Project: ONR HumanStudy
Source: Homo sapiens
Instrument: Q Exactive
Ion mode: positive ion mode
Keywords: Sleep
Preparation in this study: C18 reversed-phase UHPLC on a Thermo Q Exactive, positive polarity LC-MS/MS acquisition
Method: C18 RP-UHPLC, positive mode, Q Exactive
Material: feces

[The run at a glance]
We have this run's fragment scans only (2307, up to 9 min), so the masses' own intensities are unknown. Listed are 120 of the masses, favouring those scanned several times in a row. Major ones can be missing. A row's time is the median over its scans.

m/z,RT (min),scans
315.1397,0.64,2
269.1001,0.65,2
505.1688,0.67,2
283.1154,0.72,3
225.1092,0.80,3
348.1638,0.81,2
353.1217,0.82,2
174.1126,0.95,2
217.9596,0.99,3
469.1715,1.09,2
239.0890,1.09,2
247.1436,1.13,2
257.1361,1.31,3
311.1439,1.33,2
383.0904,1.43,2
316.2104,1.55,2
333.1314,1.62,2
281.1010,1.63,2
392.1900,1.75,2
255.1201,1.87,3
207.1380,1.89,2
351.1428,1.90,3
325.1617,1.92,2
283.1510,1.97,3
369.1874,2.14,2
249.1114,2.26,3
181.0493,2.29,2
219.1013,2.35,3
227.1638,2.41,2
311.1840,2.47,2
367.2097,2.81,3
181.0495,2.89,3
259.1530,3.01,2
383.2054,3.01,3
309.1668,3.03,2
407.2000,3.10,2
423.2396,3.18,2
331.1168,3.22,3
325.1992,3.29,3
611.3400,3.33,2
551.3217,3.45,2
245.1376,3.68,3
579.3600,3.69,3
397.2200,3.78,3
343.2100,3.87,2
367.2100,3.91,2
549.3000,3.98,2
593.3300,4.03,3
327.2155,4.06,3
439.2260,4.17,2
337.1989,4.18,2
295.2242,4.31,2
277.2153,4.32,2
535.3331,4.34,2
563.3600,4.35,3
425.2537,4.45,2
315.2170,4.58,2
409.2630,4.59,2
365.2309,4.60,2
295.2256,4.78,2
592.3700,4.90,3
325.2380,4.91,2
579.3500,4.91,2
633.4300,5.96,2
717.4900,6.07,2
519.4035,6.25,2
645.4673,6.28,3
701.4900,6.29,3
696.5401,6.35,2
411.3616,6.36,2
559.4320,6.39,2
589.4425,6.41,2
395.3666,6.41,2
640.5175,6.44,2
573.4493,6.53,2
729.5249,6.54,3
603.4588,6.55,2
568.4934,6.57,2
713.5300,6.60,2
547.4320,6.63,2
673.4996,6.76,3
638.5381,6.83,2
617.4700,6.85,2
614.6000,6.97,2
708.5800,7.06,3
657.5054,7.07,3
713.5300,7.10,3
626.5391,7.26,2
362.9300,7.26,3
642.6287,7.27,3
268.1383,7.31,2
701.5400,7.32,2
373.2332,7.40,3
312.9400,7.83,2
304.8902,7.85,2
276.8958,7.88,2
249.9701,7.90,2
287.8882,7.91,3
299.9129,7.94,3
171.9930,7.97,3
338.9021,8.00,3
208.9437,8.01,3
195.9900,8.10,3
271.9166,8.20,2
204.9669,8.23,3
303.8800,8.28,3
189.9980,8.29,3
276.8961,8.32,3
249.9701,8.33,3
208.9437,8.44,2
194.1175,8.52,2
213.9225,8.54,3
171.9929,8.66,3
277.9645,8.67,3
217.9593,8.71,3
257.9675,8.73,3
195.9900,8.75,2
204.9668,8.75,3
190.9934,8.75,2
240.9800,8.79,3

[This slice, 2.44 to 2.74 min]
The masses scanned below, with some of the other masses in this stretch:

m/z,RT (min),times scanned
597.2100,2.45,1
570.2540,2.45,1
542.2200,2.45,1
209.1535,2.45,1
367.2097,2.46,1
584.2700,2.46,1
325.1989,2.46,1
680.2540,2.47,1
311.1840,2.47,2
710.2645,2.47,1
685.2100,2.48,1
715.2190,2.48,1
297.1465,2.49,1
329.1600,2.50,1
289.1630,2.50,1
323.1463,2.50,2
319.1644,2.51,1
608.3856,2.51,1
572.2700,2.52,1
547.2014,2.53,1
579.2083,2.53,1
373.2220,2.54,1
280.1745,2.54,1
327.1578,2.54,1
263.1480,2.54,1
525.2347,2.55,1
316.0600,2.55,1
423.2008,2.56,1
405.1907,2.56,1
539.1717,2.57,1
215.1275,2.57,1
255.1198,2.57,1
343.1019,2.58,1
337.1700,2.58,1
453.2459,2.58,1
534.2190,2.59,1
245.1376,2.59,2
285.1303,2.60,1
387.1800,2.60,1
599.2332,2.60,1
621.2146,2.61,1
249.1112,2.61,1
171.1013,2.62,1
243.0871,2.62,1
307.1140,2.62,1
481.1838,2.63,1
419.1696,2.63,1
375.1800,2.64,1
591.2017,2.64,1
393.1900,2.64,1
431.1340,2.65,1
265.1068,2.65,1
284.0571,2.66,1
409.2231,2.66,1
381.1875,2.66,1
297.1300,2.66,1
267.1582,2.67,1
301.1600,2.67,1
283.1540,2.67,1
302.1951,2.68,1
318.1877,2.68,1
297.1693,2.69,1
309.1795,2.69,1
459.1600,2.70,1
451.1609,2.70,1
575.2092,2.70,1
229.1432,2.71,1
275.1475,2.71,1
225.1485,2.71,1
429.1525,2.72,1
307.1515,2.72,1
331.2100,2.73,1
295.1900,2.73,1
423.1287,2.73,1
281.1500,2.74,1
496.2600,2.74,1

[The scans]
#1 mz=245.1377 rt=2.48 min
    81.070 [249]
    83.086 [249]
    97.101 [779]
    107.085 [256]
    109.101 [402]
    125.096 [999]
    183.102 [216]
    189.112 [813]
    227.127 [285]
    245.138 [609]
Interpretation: The ion is C12H21O5+.
Annotated peaks: m/z 81.070 C6H9+; m/z 83.086 C6H11+; m/z 97.101 C7H13+; m/z 107.085 C8H11+; m/z 109.101 C8H13+; m/z 183.102 C10H15O3+; m/z 189.112 C9H17O4+; m/z 227.127 C12H19O4+; m/z 245.138 C12H21O5+ precursor

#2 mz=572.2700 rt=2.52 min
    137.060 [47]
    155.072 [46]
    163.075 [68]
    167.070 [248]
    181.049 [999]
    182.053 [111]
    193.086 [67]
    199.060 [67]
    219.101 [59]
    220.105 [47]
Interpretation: C27H42NO12+; most likely C27H38O12 as [M+NH4]+. No structure assigned. A better scan would help confirm this.
Chance of each structure for C27H38O12 [M+NH4]+: 0.10 Ssioriside, COc1cc(CC(CO)C(COC2OCC(O)C(O)C2O)Cc2cc(OC)c(O)c(OC)c2)cc(OC)c1O; 0.90 not listed
Annotated peaks: m/z 137.060 C8H9O2+; m/z 163.075 C10H11O2+; m/z 167.070 C9H11O3+; m/z 181.049 C9H9O4+; m/z 193.086 C11H13O3+; m/z 199.060 C9H11O5+; m/z 219.101 C13H15O3+

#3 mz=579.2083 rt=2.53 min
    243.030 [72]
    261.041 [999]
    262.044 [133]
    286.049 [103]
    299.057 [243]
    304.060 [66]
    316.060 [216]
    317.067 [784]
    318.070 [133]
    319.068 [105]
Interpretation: Ion formula probably C28H35O13+. A better scan would help confirm this.
Annotated peaks: m/z 243.030 C13H7O5+; m/z 261.041 C13H9O6+; m/z 299.057 C16H11O6+; m/z 317.067 C16H13O7+; m/z 319.068 C12H15O10+

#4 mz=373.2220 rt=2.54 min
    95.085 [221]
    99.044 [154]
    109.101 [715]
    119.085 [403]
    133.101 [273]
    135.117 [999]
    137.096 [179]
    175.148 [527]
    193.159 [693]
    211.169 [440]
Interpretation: C19H33O7+; most likely C19H32O7 as [M+H]+. No structure assigned. Likely class: Fatty Acyls.
Chance of each structure for C19H32O7 [M+H]+: 0.12 CC1=CC(=O)CC(C)(C)C1CCC(C)OC1OC(CO)C(O)C(O)C1O; 0.88 not listed
Annotated peaks: m/z 95.085 C7H11+; m/z 99.044 C5H7O2+; m/z 109.101 C8H13+; m/z 119.085 C9H11+; m/z 133.101 C10H13+; m/z 135.117 C10H15+; m/z 137.096 C9H13O+; m/z 175.148 C13H19+; m/z 193.159 C13H21O+; m/z 211.169 C13H23O2+

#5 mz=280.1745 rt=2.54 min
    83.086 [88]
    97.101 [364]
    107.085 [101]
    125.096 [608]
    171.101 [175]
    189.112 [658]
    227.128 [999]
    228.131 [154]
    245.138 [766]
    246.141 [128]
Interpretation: C12H26NO6+; most likely C12H22O6 as [M+NH4]+. No structure assigned.
Annotated peaks: m/z 83.086 C6H11+; m/z 97.101 C7H13+; m/z 107.085 C8H11+; m/z 171.101 C9H15O3+; m/z 189.112 C9H17O4+; m/z 227.128 C12H19O4+; m/z 245.138 C12H21O5+

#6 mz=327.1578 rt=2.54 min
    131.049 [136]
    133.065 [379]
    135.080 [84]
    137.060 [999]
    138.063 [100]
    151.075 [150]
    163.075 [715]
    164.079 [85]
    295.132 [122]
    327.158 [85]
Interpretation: The ion is C20H23O4+.
Annotated peaks: m/z 131.049 C9H7O+; m/z 133.065 C9H9O+; m/z 135.080 C9H11O+; m/z 137.060 C8H9O2+; m/z 151.075 C9H11O2+; m/z 163.075 C10H11O2+; m/z 295.132 C19H19O3+; m/z 327.158 C20H23O4+ precursor

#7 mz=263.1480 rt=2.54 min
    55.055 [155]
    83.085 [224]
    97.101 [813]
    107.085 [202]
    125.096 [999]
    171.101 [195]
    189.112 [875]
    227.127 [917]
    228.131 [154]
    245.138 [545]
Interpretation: Comes out with scan 5, and together they fit one molecule, C12H22O6, as [M+NH4]+ there and [M+H]+ here. Tentative: MG 9:1;O2 (C12H22O6, [M+H]+). Belongs to monoacylglycerol.
Annotated peaks: m/z 55.055 C4H7+; m/z 83.085 C6H11+; m/z 97.101 C7H13+; m/z 107.085 C8H11+; m/z 171.101 C9H15O3+; m/z 189.112 C9H17O4+; m/z 227.127 C12H19O4+; m/z 245.138 C12H21O5+

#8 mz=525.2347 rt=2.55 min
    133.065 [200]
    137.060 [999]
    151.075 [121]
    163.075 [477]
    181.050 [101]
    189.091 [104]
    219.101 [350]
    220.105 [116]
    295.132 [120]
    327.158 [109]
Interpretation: Tentatively Secoisolariciresinol monoglucoside, COc1cc(CC(CO)C(COC2OC(CO)C(O)C(O)C2O)Cc2ccc(O)c(OC)c2)ccc1O or a related isomer (C26H36O11, [M+H]+). Likely class: Lignan glycosides.
Chance of each structure for C26H36O11 [M+H]+: 0.27 Secoisolariciresinol monoglucoside, COc1cc(CC(CO)C(COC2OC(CO)C(O)C(O)C2O)Cc2ccc(O)c(OC)c2)ccc1O; 0.73 not listed
Annotated peaks: m/z 133.065 C9H9O+; m/z 137.060 C8H9O2+; m/z 151.075 C9H11O2+; m/z 163.075 C10H11O2+; m/z 181.050 C9H9O4+; m/z 189.091 C12H13O2+; m/z 219.101 C13H15O3+; m/z 327.158 C20H23O4+

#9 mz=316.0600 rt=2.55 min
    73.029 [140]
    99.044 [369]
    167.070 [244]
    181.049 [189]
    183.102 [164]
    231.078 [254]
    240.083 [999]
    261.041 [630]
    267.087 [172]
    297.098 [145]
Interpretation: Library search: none. Formula: undetermined. Small ions: 73.029 C3H5O2+.

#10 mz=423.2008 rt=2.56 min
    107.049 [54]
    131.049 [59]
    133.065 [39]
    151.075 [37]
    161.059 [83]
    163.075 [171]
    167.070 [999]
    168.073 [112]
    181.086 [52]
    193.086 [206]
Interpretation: [M+H]+ of C22H30O8; best candidate, uncertain: 5,5'-Dimethoxysecoisolariciresinol, COc1cc(CC(CO)C(CO)Cc2cc(OC)c(O)c(OC)c2)cc(OC)c1O. Likely class: Dibenzylbutane lignans.
Chance of each structure for C22H30O8 [M+H]+: 0.56 5,5'-Dimethoxysecoisolariciresinol, COc1cc(CC(CO)C(CO)Cc2cc(OC)c(O)c(OC)c2)cc(OC)c1O; 0.04 COc1cc(CC(O)C(O)CC(O)CCc2cc(OC)c(O)c(OC)c2)ccc1O; 0.40 not listed
Annotated peaks: m/z 107.049 C7H7O+; m/z 131.049 C9H7O+; m/z 161.059 C10H9O2+; m/z 163.075 C10H11O2+; m/z 167.070 C9H11O3+; m/z 181.086 C10H13O3+; m/z 193.086 C11H13O3+

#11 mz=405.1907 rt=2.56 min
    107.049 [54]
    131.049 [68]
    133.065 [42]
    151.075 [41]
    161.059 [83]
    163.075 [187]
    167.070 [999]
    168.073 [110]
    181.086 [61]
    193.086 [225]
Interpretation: Comes out with scan 10, and together they fit one molecule, C22H30O8, as [M+H]+ there and [M+H-H2O]+ here. That would make the ion C22H29O7+.
Annotated peaks: m/z 107.049 C7H7O+; m/z 131.049 C9H7O+; m/z 133.065 C9H9O+; m/z 151.075 C9H11O2+; m/z 161.059 C10H9O2+; m/z 163.075 C10H11O2+; m/z 167.070 C9H11O3+; m/z 181.086 C10H13O3+; m/z 193.086 C11H13O3+

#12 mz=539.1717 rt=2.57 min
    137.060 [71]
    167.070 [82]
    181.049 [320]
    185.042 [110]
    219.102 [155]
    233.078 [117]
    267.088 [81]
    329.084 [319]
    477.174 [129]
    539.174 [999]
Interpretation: Tentatively COc1cc(C=CCO)cc(OC)c1OC1OC(COC(=O)CC(C)(O)CC(=O)O)C(O)C(O)C1O or a related isomer (C23H32O13, [M+Na]+). A better scan would help confirm this.
Chance of each structure for C23H32O13 [M+Na]+: 0.26 COc1cc(C=CCO)cc(OC)c1OC1OC(COC(=O)CC(C)(O)CC(=O)O)C(O)C(O)C1O; 0.74 not listed
Annotated peaks: m/z 137.060 C8H9O2+; m/z 167.070 C9H11O3+; m/z 181.049 C9H9O4+; m/z 185.042 C6H10NaO5+; m/z 219.102 C13H15O3+; m/z 233.078 C11H14NaO4+; m/z 267.088 C13H15O6+; m/z 329.084 C12H18NaO9+; m/z 477.174 C22H30NaO10+; m/z 539.174 C23H32NaO13+ precursor

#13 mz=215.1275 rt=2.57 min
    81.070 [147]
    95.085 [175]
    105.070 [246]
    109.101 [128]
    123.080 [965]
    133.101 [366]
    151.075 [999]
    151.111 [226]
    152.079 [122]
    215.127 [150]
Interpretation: The ion is C11H19O4+.
Annotated peaks: m/z 81.070 C6H9+; m/z 95.085 C7H11+; m/z 105.070 C8H9+; m/z 109.101 C8H13+; m/z 133.101 C10H13+; m/z 151.075 C9H11O2+; m/z 151.111 C10H15O+; m/z 215.127 C11H19O4+ precursor

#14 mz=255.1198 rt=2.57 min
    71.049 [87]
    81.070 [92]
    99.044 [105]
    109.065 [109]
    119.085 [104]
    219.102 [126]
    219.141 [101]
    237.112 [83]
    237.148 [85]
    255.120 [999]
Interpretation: C11H20NaO5+; most likely C11H20O5 as [M+Na]+. No structure assigned. This ion alone may not settle the call.
Annotated peaks: m/z 71.049 C4H7O+; m/z 81.070 C6H9+; m/z 99.044 C5H7O2+; m/z 109.065 C7H9O+; m/z 119.085 C9H11+; m/z 255.120 C11H20NaO5+ precursor

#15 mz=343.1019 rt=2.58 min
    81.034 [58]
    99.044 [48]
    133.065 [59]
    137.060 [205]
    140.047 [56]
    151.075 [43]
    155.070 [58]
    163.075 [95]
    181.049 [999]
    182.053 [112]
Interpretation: The ion is C15H19O9+.
Annotated peaks: m/z 81.034 C5H5O+; m/z 99.044 C5H7O2+; m/z 133.065 C9H9O+; m/z 137.060 C8H9O2+; m/z 151.075 C9H11O2+; m/z 155.070 C8H11O3+; m/z 163.075 C10H11O2+; m/z 181.049 C9H9O4+

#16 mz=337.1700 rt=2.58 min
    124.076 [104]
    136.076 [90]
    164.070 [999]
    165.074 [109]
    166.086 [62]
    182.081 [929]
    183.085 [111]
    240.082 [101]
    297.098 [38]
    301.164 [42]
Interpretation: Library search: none. Formula candidates: C16H25N4O2S+, score 0.12.

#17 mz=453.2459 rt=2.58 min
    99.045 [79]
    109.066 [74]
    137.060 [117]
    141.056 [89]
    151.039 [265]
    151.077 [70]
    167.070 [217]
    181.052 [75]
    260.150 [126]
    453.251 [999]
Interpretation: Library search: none. Formula: undetermined. Small ions: 109.066 C7H9O+, 99.045 C5H7O2+.

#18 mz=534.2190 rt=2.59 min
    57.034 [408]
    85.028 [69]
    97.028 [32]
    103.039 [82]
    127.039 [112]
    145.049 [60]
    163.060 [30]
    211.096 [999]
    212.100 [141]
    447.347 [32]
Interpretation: Comes out with scan 12, and the two masses fit one molecule, C23H32O13, as [M+Na]+ there and [M+NH4]+ here. The ion is then C23H36NO13+.
Annotated peaks: m/z 57.034 C3H5O+; m/z 85.028 C4H5O2+; m/z 103.039 C4H7O3+; m/z 127.039 C6H7O3+; m/z 145.049 C6H9O4+; m/z 211.096 C11H15O4+

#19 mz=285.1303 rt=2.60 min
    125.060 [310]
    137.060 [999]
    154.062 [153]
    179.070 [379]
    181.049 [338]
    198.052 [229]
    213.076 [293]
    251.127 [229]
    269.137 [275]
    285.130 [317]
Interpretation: Elutes with scan 7, and together they fit one molecule, C12H22O6, as [M+H]+ there and [M+Na]+ here. That would make the ion C12H22NaO6+.
Annotated peaks: m/z 125.060 C7H9O2+; m/z 137.060 C8H9O2+; m/z 179.070 C10H11O3+; m/z 285.130 C12H22NaO6+ precursor

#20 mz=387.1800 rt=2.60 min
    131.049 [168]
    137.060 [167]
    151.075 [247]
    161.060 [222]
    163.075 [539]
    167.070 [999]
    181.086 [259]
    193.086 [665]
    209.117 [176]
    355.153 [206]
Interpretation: Comes out with scan 10, and the two masses fit one molecule, C22H30O8, as [M+H]+ there and [M+H-2H2O]+ here. So this ion is probably C22H27O6+.
Annotated peaks: m/z 131.049 C9H7O+; m/z 137.060 C8H9O2+; m/z 151.075 C9H11O2+; m/z 161.060 C10H9O2+; m/z 163.075 C10H11O2+; m/z 167.070 C9H11O3+; m/z 181.086 C10H13O3+; m/z 193.086 C11H13O3+; m/z 209.117 C12H17O3+; m/z 355.153 C21H23O5+

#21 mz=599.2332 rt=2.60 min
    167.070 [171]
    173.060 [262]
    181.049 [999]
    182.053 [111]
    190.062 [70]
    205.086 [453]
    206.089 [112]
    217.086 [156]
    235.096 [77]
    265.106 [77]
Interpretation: C28H39O14+; most likely C28H38O14 as [M+H]+. No structure assigned. Likely class: Lignan glycosides.
Annotated peaks: m/z 167.070 C9H11O3+; m/z 173.060 C11H9O2+; m/z 181.049 C9H9O4+; m/z 205.086 C12H13O3+; m/z 217.086 C13H13O3+; m/z 235.096 C13H15O4+; m/z 265.106 C14H17O5+

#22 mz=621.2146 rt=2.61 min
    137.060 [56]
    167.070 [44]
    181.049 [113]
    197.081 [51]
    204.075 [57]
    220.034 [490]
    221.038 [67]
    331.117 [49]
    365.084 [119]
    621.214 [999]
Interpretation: Appears at about the same time as scan 21, and together they fit one molecule, C28H38O14, as [M+H]+ there and [M+Na]+ here. So this ion is probably C28H38NaO14+.
Annotated peaks: m/z 137.060 C8H9O2+; m/z 167.070 C9H11O3+; m/z 181.049 C9H9O4+; m/z 197.081 C10H13O4+; m/z 621.214 C28H38NaO14+ precursor

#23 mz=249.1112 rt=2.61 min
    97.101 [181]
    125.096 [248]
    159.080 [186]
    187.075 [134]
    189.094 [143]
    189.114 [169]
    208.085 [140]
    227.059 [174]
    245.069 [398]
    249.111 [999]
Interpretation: The ion is C14H17O4+.
Annotated peaks: m/z 97.101 C7H13+; m/z 159.080 C11H11O+; m/z 187.075 C12H11O2+; m/z 249.111 C14H17O4+ precursor

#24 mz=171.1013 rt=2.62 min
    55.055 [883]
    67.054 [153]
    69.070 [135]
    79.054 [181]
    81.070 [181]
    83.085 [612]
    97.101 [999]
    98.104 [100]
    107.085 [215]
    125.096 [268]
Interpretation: The ion is C9H15O3+. Likely class: Lactones.
Annotated peaks: m/z 55.055 C4H7+; m/z 67.054 C5H7+; m/z 69.070 C5H9+; m/z 79.054 C6H7+; m/z 81.070 C6H9+; m/z 83.085 C6H11+; m/z 97.101 C7H13+; m/z 107.085 C8H11+

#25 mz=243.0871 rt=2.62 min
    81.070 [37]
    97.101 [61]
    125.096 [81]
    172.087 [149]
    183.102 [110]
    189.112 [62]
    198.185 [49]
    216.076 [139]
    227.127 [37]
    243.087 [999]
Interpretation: [M+H]+ of C12H10N4O2; best candidate, uncertain: lumichrome, Cc1cc2nc3[nH]c(=O)[nH]c(=O)c3nc2cc1C.

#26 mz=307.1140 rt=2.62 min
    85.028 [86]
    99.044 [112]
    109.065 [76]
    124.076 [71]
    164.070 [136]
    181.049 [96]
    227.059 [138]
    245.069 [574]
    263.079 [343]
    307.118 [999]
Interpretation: Comes out with scan 7, and together they fit one molecule, C12H22O6, as [M+H]+ there and [M+2Na-H]+ here. Going by this scan only: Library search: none. Formula: undetermined. Small ions: 85.028 C4H5O2+.

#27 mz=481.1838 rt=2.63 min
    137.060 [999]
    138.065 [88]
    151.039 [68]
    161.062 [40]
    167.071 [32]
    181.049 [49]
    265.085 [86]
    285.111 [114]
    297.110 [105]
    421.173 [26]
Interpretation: C27H29O8+; most likely C27H28O8 as [M+H]+. No structure assigned.
Annotated peaks: m/z 137.060 C8H9O2+; m/z 151.039 C8H7O3+; m/z 181.049 C9H9O4+; m/z 265.085 C17H13O3+; m/z 285.111 C17H17O4+; m/z 297.110 C18H17O4+

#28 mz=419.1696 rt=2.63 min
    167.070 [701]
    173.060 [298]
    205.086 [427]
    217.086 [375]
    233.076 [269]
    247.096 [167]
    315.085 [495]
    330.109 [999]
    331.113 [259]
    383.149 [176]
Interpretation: Tentative: syringaresinol (C22H26O8, [M+H]+), COc1cc(C2OCC3C(c4cc(OC)c(O)c(OC)c4)OCC23)cc(OC)c1O, or a close isomer. (Lignans, neolignans and related compounds > Furanoid lignans).
Annotated peaks: m/z 167.070 C9H11O3+; m/z 173.060 C11H9O2+; m/z 205.086 C12H13O3+; m/z 217.086 C13H13O3+; m/z 247.096 C14H15O4+; m/z 315.085 C17H15O6+

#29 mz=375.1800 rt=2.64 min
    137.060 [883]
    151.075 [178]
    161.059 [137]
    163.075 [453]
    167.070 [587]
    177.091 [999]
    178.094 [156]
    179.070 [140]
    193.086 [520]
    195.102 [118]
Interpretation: C21H27O6+; most likely C21H26O6 as [M+H]+. No structure assigned.
Chance of each structure for C21H26O6 [M+H]+: 0.05 Hexahydrocurcumin, COc1cc(CCC(=O)CC(O)CCc2ccc(O)c(OC)c2)ccc1O; 0.04 CC=Cc1cc(OC)c(O)c(C(CO)Cc2cc(OC)c(O)c(OC)c2)c1; 0.04 COc1cc(C2Oc3c(OC)cc(CCCO)cc3C2C)cc(OC)c1O (in silico); 0.87 not listed
Annotated peaks: m/z 137.060 C8H9O2+; m/z 151.075 C9H11O2+; m/z 161.059 C10H9O2+; m/z 163.075 C10H11O2+; m/z 167.070 C9H11O3+; m/z 177.091 C11H13O2+; m/z 179.070 C10H11O3+; m/z 193.086 C11H13O3+; m/z 195.102 C11H15O3+

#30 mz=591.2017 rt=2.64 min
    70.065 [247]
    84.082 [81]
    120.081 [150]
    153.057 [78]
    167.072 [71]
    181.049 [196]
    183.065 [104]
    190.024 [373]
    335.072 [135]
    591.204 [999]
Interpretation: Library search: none. Formula: undetermined. Small ions: 120.081 C8H10N+, 84.082 C5H10N+, 70.065 C4H8N+.

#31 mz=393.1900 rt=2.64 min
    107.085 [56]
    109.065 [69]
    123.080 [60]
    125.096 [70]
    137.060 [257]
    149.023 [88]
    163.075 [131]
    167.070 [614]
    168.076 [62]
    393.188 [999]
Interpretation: Reads as metal adduct ion.

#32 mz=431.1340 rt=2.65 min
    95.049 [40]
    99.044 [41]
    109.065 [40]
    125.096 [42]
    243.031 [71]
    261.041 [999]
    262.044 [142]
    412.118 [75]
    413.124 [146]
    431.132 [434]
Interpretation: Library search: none. Formula candidates: C23H19N4O5+, score 0.28. Precursor loses H2O to 413.124.

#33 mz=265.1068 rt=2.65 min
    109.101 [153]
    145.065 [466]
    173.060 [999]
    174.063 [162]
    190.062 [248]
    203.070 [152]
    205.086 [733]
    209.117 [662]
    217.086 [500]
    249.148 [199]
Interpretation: The ion is C14H17O5+.
Annotated peaks: m/z 109.101 C8H13+; m/z 145.065 C10H9O+; m/z 173.060 C11H9O2+; m/z 203.070 C12H11O3+; m/z 205.086 C12H13O3+; m/z 209.117 C12H17O3+; m/z 217.086 C13H13O3+

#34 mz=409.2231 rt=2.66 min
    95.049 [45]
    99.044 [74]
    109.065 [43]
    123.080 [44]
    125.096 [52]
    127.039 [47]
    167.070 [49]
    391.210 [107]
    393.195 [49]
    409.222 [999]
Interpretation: C20H34NaO7+; most likely C20H34O7 as [M+Na]+. No structure assigned.
Annotated peaks: m/z 95.049 C6H7O+; m/z 99.044 C5H7O2+; m/z 109.065 C7H9O+; m/z 127.039 C6H7O3+; m/z 167.070 C9H11O3+; m/z 391.210 C20H32NaO6+; m/z 409.222 C20H34NaO7+ precursor

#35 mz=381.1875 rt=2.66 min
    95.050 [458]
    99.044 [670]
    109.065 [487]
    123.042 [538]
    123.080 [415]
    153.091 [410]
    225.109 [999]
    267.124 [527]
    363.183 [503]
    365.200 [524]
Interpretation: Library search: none. Formula: undetermined. Small ions: 95.050 C6H7O+.

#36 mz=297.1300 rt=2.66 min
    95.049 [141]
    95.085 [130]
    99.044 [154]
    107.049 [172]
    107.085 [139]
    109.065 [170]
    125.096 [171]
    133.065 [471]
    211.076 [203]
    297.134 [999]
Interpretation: Ion formula probably C15H21O6+. The call may need more than this one scan.
Annotated peaks: m/z 95.049 C6H7O+; m/z 95.085 C7H11+; m/z 99.044 C5H7O2+; m/z 107.049 C7H7O+; m/z 107.085 C8H11+; m/z 109.065 C7H9O+; m/z 133.065 C9H9O+; m/z 211.076 C14H11O2+; m/z 297.134 C15H21O6+ precursor

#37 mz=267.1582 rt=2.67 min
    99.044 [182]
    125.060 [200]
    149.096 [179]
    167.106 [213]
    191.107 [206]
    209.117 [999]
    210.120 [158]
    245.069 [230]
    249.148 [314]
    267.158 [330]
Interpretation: The ion is C15H23O4+.
Annotated peaks: m/z 99.044 C5H7O2+; m/z 125.060 C7H9O2+; m/z 167.106 C10H15O2+; m/z 191.107 C12H15O2+; m/z 209.117 C12H17O3+; m/z 249.148 C15H21O3+; m/z 267.158 C15H23O4+ precursor

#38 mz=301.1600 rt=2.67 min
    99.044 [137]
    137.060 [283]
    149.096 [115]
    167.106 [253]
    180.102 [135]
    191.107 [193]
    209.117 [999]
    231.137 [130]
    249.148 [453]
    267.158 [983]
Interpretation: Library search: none. Formula: undetermined.

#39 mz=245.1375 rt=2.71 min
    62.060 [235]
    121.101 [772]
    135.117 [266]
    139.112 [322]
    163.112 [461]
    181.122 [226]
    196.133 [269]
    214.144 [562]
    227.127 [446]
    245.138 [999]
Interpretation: Comes out with scan 7, and the two masses fit one molecule, C12H22O6, as [M+H]+ there and [M+H-H2O]+ here. So this ion is probably C12H21O5+.
Chance of each structure for C12H20O5 [M+H]+: 0.09 Pandangolide 1a, CC1CCCCCC(O)C(=O)C(O)CC(=O)O1; 0.05 6-[5-(carboxymethyl)oxolan-2-yl]hexanoic acid, O=C(O)CCCCCC1CCC(CC(=O)O)O1; 0.03 O=C(O)CCCCCCCC1OC(=O)CC1O; 0.83 not listed
Annotated peaks: m/z 135.117 C10H15+; m/z 139.112 C9H15O+; m/z 163.112 C11H15O+; m/z 181.122 C11H17O2+; m/z 227.127 C12H19O4+; m/z 245.138 C12H21O5+ precursor

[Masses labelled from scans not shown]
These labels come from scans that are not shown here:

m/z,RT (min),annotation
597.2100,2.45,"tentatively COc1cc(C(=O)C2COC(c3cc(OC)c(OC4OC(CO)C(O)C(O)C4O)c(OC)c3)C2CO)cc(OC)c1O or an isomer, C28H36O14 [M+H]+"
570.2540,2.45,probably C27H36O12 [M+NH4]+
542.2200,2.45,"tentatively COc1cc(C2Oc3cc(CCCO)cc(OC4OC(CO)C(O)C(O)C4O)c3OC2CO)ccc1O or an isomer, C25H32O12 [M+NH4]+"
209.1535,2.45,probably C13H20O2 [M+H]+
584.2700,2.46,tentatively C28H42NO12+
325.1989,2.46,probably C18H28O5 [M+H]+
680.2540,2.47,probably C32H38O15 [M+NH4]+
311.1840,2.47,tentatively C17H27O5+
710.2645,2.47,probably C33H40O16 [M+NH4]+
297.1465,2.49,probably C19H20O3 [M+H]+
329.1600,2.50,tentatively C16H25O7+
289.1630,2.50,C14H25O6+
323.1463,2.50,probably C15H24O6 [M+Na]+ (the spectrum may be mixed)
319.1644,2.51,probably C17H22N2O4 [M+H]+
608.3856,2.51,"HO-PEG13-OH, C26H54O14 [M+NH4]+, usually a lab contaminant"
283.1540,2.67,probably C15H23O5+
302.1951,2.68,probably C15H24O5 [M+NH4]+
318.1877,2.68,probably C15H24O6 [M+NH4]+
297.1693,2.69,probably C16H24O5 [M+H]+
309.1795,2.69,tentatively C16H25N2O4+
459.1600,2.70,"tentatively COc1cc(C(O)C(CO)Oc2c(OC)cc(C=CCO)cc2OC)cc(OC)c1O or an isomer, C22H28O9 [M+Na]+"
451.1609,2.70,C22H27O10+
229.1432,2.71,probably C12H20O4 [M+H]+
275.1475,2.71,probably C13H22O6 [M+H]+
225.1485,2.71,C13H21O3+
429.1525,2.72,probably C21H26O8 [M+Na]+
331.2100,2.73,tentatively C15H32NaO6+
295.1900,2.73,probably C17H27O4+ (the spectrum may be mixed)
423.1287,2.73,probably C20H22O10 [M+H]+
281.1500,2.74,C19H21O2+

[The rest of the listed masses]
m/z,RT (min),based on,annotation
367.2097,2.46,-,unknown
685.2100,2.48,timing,probably [M+Na]+ of the molecule that gives 680.2540 (C32H38O15)
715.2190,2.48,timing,probably [M+Na]+ of the molecule that gives 710.2645 (C33H40O16)
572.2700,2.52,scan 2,probably C27H38O12 [M+NH4]+
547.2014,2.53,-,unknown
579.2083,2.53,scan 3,tentatively C28H35O13+
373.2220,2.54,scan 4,probably C19H32O7 [M+H]+
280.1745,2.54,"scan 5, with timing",probably [M+NH4]+ of the molecule that gives 263.1480 (tentatively MG 9:1;O2 or an isomer)
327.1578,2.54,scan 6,C20H23O4+
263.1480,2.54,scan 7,"tentatively MG 9:1;O2 or an isomer, C12H22O6 [M+H]+"
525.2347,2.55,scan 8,"tentatively Secoisolariciresinol monoglucoside or an isomer, C26H36O11 [M+H]+"
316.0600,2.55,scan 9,unknown
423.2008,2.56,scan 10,"tentatively 5,5'-Dimethoxysecoisolariciresinol, C22H30O8 [M+H]+"
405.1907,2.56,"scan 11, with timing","probably [M+H-H2O]+ of the molecule that gives 423.2008 (tentatively 5,5'-Dimethoxysecoisolariciresinol)"
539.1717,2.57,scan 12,"tentatively COc1cc(C=CCO)cc(OC)c1OC1OC(COC(=O)CC(C)(O)CC(=O)O)C(O)C(O)C1O or an isomer, C23H32O13 [M+Na]+"
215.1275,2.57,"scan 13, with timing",probably [M+H-H2O]+ of the molecule that gives 255.1198 (C11H20O5)
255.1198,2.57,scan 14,probably C11H20O5 [M+Na]+
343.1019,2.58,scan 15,C15H19O9+
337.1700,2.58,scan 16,unknown
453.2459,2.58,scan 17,unknown
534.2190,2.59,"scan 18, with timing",probably [M+NH4]+ of the molecule that gives 539.1717 (C23H32O13)
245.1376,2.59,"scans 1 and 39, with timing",probably [M+H-H2O]+ of the molecule that gives 263.1480 (tentatively MG 9:1;O2 or an isomer)
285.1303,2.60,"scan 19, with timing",probably [M+Na]+ of the molecule that gives 263.1480 (tentatively MG 9:1;O2 or an isomer)
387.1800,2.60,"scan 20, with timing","probably [M+H-2H2O]+ of the molecule that gives 423.2008 (tentatively 5,5'-Dimethoxysecoisolariciresinol)"
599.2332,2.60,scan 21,probably C28H38O14 [M+H]+
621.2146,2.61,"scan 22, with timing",probably [M+Na]+ of the molecule that gives 599.2332 (C28H38O14)
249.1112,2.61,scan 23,C14H17O4+
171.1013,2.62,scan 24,C9H15O3+
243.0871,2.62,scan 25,"tentatively lumichrome, C12H10N4O2 [M+H]+"
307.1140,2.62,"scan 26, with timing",probably [M+2Na-H]+ of the molecule that gives 263.1480 (tentatively MG 9:1;O2 or an isomer)
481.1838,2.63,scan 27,probably C27H28O8 [M+H]+
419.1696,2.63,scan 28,"tentatively syringaresinol or an isomer, C22H26O8 [M+H]+"
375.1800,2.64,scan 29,probably C21H26O6 [M+H]+
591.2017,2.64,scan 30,unknown
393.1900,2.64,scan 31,probably a metal adduct ion
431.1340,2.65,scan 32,unknown
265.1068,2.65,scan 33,C14H17O5+
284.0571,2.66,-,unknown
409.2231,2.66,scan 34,probably C20H34O7 [M+Na]+
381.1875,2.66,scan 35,unknown
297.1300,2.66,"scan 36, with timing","tentatively C15H21O6+, though it may just be [M+Na]+ of the molecule that gives 275.1475 (C13H22O6)"
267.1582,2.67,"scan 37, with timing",probably [M+H-H2O]+ of the molecule that gives 302.1951 (C15H24O5)
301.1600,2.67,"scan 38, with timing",probably [M+H]+ of the molecule that gives 318.1877 (C15H24O6)
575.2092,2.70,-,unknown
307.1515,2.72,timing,probably [M+Na]+ of the molecule that gives 302.1951 (C15H24O5)
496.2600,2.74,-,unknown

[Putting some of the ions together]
- At 2.47 min, 2 masses probably come from one molecule, C32H38O15: 680.2540 [M+NH4]+ and 685.2100 [M+Na]+.
- At 2.47 min, 2 masses probably come from one molecule, C33H40O16: 710.2645 [M+NH4]+ and 715.2190 [M+Na]+.
- At 2.54 min, 5 masses probably come from one molecule, tentatively MG 9:1;O2 or an isomer (C12H22O6): 263.1480 [M+H]+, 285.1303 [M+Na]+, 280.1745 [M+NH4]+, 245.1376 [M+H-H2O]+ and 307.1140 [M+2Na-H]+.
- At 2.56 min, 3 masses probably come from one molecule, tentatively 5,5'-Dimethoxysecoisolariciresinol (C22H30O8): 423.2008 [M+H]+, 405.1907 [M+H-H2O]+ and 387.1800 [M+H-2H2O]+.
- At 2.57 min, 2 masses probably come from one molecule, tentatively COc1cc(C=CCO)cc(OC)c1OC1OC(COC(=O)CC(C)(O)CC(=O)O)C(O)C(O)C1O or an isomer (C23H32O13): 539.1717 [M+Na]+ and 534.2190 [M+NH4]+.
- At 2.57 min, 2 masses probably come from one molecule, C11H20O5: 255.1198 [M+Na]+ and 215.1275 [M+H-H2O]+.
- At 2.60 min, 2 masses probably come from one molecule, C28H38O14: 599.2332 [M+H]+ and 621.2146 [M+Na]+.
- At 2.68 min, 3 masses probably come from one molecule, C15H24O5: 302.1951 [M+NH4]+, 307.1515 [M+Na]+ and 267.1582 [M+H-H2O]+.
- At 2.68 min, 2 masses probably come from one molecule, C15H24O6: 318.1877 [M+NH4]+ and 301.1600 [M+H]+.